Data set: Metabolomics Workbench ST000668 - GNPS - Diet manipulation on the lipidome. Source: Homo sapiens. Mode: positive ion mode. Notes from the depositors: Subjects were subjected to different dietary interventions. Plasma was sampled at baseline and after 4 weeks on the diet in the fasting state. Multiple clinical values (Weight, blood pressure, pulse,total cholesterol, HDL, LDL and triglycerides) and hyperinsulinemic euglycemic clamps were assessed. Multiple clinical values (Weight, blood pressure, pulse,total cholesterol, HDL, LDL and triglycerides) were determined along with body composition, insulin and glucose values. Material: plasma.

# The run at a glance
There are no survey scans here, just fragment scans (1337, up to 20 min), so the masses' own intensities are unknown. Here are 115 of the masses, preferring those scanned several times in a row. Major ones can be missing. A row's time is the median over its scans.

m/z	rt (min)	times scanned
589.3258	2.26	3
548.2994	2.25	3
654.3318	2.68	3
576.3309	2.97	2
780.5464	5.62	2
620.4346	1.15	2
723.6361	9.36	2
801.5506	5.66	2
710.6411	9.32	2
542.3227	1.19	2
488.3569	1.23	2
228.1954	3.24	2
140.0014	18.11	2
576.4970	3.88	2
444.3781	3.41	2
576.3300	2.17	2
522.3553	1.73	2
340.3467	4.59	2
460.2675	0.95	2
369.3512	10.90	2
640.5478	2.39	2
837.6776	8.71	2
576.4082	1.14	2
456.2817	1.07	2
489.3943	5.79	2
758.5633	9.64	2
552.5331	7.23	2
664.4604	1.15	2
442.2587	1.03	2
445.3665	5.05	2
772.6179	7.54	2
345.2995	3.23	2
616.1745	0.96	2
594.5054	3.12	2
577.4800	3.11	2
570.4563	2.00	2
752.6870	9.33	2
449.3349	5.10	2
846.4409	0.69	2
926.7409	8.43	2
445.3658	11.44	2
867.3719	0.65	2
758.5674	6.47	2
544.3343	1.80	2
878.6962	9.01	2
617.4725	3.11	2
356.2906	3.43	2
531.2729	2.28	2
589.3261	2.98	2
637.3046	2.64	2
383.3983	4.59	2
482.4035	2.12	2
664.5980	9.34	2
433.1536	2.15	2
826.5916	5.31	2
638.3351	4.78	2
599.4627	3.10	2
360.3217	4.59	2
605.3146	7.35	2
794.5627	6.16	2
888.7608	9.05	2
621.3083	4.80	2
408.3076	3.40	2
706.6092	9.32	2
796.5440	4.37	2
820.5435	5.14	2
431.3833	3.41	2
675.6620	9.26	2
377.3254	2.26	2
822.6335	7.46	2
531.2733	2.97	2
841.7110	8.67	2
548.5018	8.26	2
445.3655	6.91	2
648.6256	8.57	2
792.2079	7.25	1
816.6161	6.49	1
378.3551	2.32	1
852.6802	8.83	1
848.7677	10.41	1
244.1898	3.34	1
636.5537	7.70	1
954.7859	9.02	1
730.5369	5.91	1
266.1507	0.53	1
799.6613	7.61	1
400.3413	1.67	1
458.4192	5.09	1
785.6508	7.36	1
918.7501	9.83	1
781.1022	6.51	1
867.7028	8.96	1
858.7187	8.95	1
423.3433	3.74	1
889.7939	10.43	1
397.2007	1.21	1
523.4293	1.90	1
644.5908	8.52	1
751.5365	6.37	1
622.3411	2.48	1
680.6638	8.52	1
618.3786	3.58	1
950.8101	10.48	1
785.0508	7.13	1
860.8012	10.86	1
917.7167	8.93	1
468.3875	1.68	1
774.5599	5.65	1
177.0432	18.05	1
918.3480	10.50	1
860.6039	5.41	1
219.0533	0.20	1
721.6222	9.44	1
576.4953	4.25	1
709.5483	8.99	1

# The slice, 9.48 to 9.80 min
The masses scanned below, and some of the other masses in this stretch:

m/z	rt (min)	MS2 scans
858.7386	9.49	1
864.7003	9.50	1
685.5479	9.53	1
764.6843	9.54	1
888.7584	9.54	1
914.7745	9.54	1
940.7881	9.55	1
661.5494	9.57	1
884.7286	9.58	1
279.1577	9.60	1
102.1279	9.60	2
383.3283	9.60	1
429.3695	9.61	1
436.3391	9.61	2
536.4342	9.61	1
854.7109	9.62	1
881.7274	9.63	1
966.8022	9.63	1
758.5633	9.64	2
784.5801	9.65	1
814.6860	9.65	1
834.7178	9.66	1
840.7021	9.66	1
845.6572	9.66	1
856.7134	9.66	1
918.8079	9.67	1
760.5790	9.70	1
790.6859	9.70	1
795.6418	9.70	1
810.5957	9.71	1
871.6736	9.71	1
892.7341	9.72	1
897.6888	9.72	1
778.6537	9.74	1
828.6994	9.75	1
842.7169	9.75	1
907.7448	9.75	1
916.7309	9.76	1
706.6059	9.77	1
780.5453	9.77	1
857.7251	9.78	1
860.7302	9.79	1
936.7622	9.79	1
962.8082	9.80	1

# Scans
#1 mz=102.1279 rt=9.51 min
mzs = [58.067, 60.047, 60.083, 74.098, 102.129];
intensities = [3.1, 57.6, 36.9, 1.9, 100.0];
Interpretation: Best ion formula, uncertain: C6H16N+.

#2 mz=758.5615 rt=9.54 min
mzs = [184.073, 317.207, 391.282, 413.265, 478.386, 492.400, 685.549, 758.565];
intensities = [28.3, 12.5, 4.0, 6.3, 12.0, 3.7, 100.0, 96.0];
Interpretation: Best ion formula, uncertain: C42H81NO8P+.

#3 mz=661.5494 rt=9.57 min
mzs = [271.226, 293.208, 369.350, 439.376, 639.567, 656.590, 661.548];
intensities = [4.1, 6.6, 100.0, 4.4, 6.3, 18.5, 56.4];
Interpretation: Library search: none. Formula candidates: C40H73N2O5+, score 0.25.

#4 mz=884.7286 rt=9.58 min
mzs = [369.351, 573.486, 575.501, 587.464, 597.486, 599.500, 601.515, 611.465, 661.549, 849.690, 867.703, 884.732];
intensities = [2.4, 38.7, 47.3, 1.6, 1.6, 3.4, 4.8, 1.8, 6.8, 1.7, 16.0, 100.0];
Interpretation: Best ion formula, uncertain: C55H98NO7+.
Annotated peaks: m/z 369.351 C27H45+ | m/z 573.486 C37H65O4+ | m/z 575.501 C37H67O4+ | m/z 599.500 C39H67O4+ | m/z 867.703 C55H95O7+ | m/z 884.732 precursor

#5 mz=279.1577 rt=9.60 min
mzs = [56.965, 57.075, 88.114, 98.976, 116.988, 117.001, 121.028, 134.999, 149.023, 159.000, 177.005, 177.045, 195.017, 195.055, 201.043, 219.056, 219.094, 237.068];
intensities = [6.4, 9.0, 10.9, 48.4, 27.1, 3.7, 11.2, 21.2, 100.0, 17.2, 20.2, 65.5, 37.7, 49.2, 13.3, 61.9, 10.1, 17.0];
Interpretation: C16H23O4+; most likely C16H22O4 as [M+H]+. No structure assigned. Much of the strong signal is not assigned to this ion.

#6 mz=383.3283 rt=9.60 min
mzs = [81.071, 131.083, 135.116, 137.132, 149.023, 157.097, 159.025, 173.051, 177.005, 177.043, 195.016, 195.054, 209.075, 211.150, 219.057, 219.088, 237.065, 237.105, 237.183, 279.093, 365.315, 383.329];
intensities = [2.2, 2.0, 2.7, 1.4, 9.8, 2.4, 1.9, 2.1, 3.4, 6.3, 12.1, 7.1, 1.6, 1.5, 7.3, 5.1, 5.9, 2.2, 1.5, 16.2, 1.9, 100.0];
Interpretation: Best ion formula, uncertain: C27H43O+. May be an in-source fragment.

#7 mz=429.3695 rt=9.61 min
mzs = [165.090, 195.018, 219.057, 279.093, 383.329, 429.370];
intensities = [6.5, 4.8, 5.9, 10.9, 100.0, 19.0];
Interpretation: Best ion formula, uncertain: C29H49O2+. A better scan would help confirm this.
Annotated peaks: m/z 165.090 C10H13O2+ | m/z 383.329 C27H43O+ | m/z 429.370 precursor

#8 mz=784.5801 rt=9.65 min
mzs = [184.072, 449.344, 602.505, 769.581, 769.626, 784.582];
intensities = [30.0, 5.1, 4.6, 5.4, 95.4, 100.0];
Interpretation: Best ion formula, uncertain: C44H83NO8P+. A better scan would help confirm this.

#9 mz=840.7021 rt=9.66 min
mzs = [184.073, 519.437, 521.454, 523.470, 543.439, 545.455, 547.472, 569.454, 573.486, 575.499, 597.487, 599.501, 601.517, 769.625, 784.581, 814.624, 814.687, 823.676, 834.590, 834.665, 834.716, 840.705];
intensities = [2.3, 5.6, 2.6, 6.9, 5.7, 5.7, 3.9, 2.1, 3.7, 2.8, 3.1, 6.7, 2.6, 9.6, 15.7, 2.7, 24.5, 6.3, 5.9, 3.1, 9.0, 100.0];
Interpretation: Best ion formula, uncertain: C53H94NO6+.
Annotated peaks: m/z 521.454 C33H61O4+ | m/z 523.470 C33H63O4+ | m/z 543.439 C35H59O4+ | m/z 545.455 C35H61O4+ | m/z 547.472 C35H63O4+ | m/z 569.454 C37H61O4+ | m/z 573.486 C37H65O4+ | m/z 597.487 C39H65O4+ | m/z 599.501 C39H67O4+ | m/z 601.517 C39H69O4+ | m/z 769.625 C48H83NO6+• | m/z 814.687 C51H92NO6+ | m/z 823.676 C53H91O6+ | m/z 840.705 precursor

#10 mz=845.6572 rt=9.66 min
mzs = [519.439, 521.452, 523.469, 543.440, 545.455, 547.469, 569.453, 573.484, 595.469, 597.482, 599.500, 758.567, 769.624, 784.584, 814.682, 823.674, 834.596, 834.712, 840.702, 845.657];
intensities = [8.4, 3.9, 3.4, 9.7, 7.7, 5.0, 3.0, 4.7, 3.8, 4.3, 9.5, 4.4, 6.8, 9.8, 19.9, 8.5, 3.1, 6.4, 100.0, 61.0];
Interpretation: Best ion formula, uncertain: C53H90NaO6+. Much of the strong signal is not assigned to this ion.

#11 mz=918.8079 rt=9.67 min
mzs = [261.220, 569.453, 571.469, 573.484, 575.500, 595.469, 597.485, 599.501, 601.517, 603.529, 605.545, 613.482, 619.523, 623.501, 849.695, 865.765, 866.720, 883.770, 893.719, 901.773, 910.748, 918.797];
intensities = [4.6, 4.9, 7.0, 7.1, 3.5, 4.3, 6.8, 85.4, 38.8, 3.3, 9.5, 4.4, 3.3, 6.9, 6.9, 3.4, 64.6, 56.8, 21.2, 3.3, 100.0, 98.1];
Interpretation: Best ion formula, uncertain: C57H108NO7+. Much of the strong signal is not assigned to this ion.

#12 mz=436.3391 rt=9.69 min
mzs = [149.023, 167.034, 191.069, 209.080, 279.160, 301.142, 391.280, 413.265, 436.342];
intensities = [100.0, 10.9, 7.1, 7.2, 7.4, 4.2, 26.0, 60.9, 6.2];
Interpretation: C26H46NO4+; most likely C26H42O4 as [M+NH4]+. No structure assigned. A better scan would help confirm this.
Annotated peaks: m/z 149.023 C8H5O3+ | m/z 167.034 C8H7O4+ | m/z 191.069 C11H11O3+ | m/z 209.080 C11H13O4+ | m/z 279.160 C16H23O4+ | m/z 436.342 precursor

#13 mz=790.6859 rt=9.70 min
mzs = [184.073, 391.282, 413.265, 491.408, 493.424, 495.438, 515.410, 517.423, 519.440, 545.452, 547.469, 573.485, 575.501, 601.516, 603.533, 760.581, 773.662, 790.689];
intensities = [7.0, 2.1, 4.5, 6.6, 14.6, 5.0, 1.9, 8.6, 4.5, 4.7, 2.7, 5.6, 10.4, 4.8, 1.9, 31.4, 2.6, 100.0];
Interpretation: [M+NH4]+ of TG 46:3, C49H88O6 (rule-based lipid annotation).
Annotated peaks: m/z 391.282 C24H39O4+ | m/z 491.408 C31H55O4+ | m/z 493.424 C31H57O4+ | m/z 495.438 C31H59O4+ | m/z 517.423 C33H57O4+ | m/z 519.440 C33H59O4+ | m/z 547.469 C35H63O4+ | m/z 573.485 C37H65O4+ | m/z 575.501 C37H67O4+ | m/z 601.516 C39H69O4+ | m/z 603.533 C39H71O4+ | m/z 773.662 C49H89O6+ | m/z 790.689 precursor

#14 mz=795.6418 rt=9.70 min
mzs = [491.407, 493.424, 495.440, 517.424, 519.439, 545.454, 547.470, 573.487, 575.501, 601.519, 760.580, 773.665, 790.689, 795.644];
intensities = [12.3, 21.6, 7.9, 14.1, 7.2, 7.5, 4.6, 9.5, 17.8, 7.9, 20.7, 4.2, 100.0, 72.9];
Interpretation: Elutes with scan 13, and the two masses fit one molecule, C49H88O6, as [M+NH4]+ there and [M+Na]+ here. That would make the ion C49H88NaO6+.

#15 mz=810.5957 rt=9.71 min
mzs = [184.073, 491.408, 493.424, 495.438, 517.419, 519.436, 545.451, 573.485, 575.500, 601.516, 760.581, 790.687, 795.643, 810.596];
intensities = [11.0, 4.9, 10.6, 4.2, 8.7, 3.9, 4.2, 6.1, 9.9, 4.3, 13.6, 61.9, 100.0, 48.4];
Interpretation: Best ion formula, uncertain: C46H85NO8P+. A better scan would help confirm this. Much of the strong signal is not assigned to this ion.

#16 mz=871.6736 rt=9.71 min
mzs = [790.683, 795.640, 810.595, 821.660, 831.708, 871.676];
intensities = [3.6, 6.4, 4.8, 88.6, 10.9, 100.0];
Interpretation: Best ion formula, uncertain: C55H92NaO6+.

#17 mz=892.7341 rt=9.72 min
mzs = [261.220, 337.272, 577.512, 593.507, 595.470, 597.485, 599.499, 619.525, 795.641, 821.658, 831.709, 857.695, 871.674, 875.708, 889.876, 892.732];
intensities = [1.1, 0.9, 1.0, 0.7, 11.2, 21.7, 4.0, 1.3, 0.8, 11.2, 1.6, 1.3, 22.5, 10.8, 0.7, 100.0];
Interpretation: Level 3: TG 54:8 | C57H94O6 | [M+NH4]+.
Annotated peaks: m/z 261.220 C18H29O+ | m/z 337.272 C21H37O3+ | m/z 595.470 C39H63O4+ | m/z 597.485 C39H65O4+ | m/z 875.708 C57H95O6+ | m/z 892.732 precursor

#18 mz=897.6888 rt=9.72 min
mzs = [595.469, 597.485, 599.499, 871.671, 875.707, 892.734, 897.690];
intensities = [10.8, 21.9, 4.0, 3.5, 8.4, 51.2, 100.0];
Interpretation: Appears at about the same time as scan 17, and the two masses fit one molecule, C57H94O6, as [M+NH4]+ there and [M+Na]+ here. So this ion is probably C57H94NaO6+.

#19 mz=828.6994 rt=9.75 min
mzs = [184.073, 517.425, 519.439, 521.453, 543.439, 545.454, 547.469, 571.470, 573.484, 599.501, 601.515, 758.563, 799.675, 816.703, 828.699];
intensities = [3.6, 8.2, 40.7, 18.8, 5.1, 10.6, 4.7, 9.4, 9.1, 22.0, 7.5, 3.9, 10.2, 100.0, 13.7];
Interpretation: Best ion formula, uncertain: C52H94NO6+.
Annotated peaks: m/z 517.425 C33H57O4+ | m/z 519.439 C33H59O4+ | m/z 543.439 C35H59O4+ | m/z 545.454 C35H61O4+ | m/z 547.469 C35H63O4+ | m/z 571.470 C37H63O4+ | m/z 573.484 C37H65O4+ | m/z 599.501 C39H67O4+ | m/z 601.515 C39H69O4+ | m/z 828.699 precursor

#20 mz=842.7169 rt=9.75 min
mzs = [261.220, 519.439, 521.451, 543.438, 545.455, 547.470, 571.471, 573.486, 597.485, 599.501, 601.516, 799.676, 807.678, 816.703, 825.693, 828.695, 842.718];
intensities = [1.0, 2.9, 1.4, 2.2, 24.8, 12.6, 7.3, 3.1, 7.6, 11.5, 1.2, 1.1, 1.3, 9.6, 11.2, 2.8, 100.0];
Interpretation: Composition C53H96NO6+; not identified further.
Annotated peaks: m/z 261.220 C18H29O+ | m/z 519.439 C33H59O4+ | m/z 543.438 C35H59O4+ | m/z 545.455 C35H61O4+ | m/z 547.470 C35H63O4+ | m/z 571.471 C37H63O4+ | m/z 573.486 C37H65O4+ | m/z 597.485 C39H65O4+ | m/z 599.501 C39H67O4+ | m/z 601.516 C39H69O4+ | m/z 816.703 C51H94NO6+ | m/z 825.693 C53H93O6+ | m/z 842.718 precursor

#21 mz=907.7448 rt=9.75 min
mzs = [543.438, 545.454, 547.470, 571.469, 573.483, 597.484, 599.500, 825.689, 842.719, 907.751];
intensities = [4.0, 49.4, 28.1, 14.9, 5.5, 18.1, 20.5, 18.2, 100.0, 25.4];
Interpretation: Best ion formula, uncertain: C57H99N2O6+. This ion alone may not settle the call.
Annotated peaks: m/z 573.483 C32H65N2O6+ | m/z 825.689 C55H89N2O3+ | m/z 842.719 C53H96NO6+ | m/z 907.751 precursor

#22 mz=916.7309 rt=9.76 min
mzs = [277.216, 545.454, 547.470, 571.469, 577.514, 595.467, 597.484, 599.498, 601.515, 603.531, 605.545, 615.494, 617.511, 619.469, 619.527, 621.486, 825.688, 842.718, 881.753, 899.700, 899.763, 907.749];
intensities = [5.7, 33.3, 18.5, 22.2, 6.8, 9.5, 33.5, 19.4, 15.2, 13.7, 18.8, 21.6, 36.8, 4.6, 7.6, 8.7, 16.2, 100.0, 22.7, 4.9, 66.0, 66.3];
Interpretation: Composition C59H98NO6+; not identified further.

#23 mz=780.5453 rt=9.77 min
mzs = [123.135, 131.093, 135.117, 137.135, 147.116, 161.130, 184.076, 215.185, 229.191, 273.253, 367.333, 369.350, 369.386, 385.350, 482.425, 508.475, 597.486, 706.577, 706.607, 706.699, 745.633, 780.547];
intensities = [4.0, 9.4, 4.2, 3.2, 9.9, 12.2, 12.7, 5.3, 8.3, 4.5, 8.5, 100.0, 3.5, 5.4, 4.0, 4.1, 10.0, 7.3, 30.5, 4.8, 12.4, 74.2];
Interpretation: Tentatively the lipid PC 34:2 (C42H80NO8P, [M+Na]+). This ion alone may not settle the call.
Annotated peaks: m/z 135.117 C10H15+ | m/z 147.116 C11H15+ | m/z 184.076 C12H10NO+ | m/z 780.547 precursor

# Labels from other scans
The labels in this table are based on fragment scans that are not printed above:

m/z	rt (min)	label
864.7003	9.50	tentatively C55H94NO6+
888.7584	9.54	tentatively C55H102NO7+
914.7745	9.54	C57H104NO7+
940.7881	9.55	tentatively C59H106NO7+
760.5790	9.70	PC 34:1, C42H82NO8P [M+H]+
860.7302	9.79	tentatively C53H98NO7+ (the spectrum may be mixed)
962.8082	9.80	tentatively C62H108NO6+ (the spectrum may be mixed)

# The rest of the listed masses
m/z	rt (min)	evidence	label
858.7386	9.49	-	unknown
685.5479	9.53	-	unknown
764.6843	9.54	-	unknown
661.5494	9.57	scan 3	unknown
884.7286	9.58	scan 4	tentatively C55H98NO7+
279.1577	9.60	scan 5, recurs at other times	probably C16H22O4 [M+H]+ (the spectrum may be mixed) (perhaps background, or a peak's tail)
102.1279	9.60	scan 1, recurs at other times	tentatively C6H16N+ (perhaps background, or a peak's tail)
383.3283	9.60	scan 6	tentatively C27H43O+
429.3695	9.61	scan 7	tentatively C29H49O2+
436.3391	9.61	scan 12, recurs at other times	probably C26H42O4 [M+NH4]+ (perhaps background, or a peak's tail)
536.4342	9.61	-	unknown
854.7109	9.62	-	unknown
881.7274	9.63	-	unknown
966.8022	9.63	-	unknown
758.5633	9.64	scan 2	tentatively C42H81NO8P+
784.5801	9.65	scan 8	tentatively C44H83NO8P+
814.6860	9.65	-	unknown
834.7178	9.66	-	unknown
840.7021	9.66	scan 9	tentatively C53H94NO6+
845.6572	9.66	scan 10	tentatively C53H90NaO6+ (the spectrum may be mixed)
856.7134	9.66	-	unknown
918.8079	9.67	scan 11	tentatively C57H108NO7+ (the spectrum may be mixed)
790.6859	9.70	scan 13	TG 46:3, C49H88O6 [M+NH4]+
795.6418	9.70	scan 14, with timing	probably [M+Na]+ of the molecule that gives 790.6859 (TG 46:3)
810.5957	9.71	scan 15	tentatively C46H85NO8P+ (the spectrum may be mixed)
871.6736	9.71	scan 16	tentatively C55H92NaO6+
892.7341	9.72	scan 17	TG 54:8, C57H94O6 [M+NH4]+
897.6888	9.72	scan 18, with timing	probably [M+Na]+ of the molecule that gives 892.7341 (TG 54:8)
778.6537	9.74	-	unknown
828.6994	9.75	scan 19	tentatively C52H94NO6+
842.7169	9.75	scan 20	C53H96NO6+
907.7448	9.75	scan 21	tentatively C57H99N2O6+
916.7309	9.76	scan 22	probably C59H98NO6+
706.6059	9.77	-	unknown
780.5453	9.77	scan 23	tentatively PC 34:2, C42H80NO8P [M+Na]+
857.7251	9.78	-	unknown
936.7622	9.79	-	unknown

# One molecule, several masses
- At 9.70 min, 2 masses probably come from one molecule, TG 46:3 (C49H88O6): 790.6859 [M+NH4]+ and 795.6418 [M+Na]+.
- At 9.72 min, 2 masses probably come from one molecule, TG 54:8 (C57H94O6): 892.7341 [M+NH4]+ and 897.6888 [M+Na]+.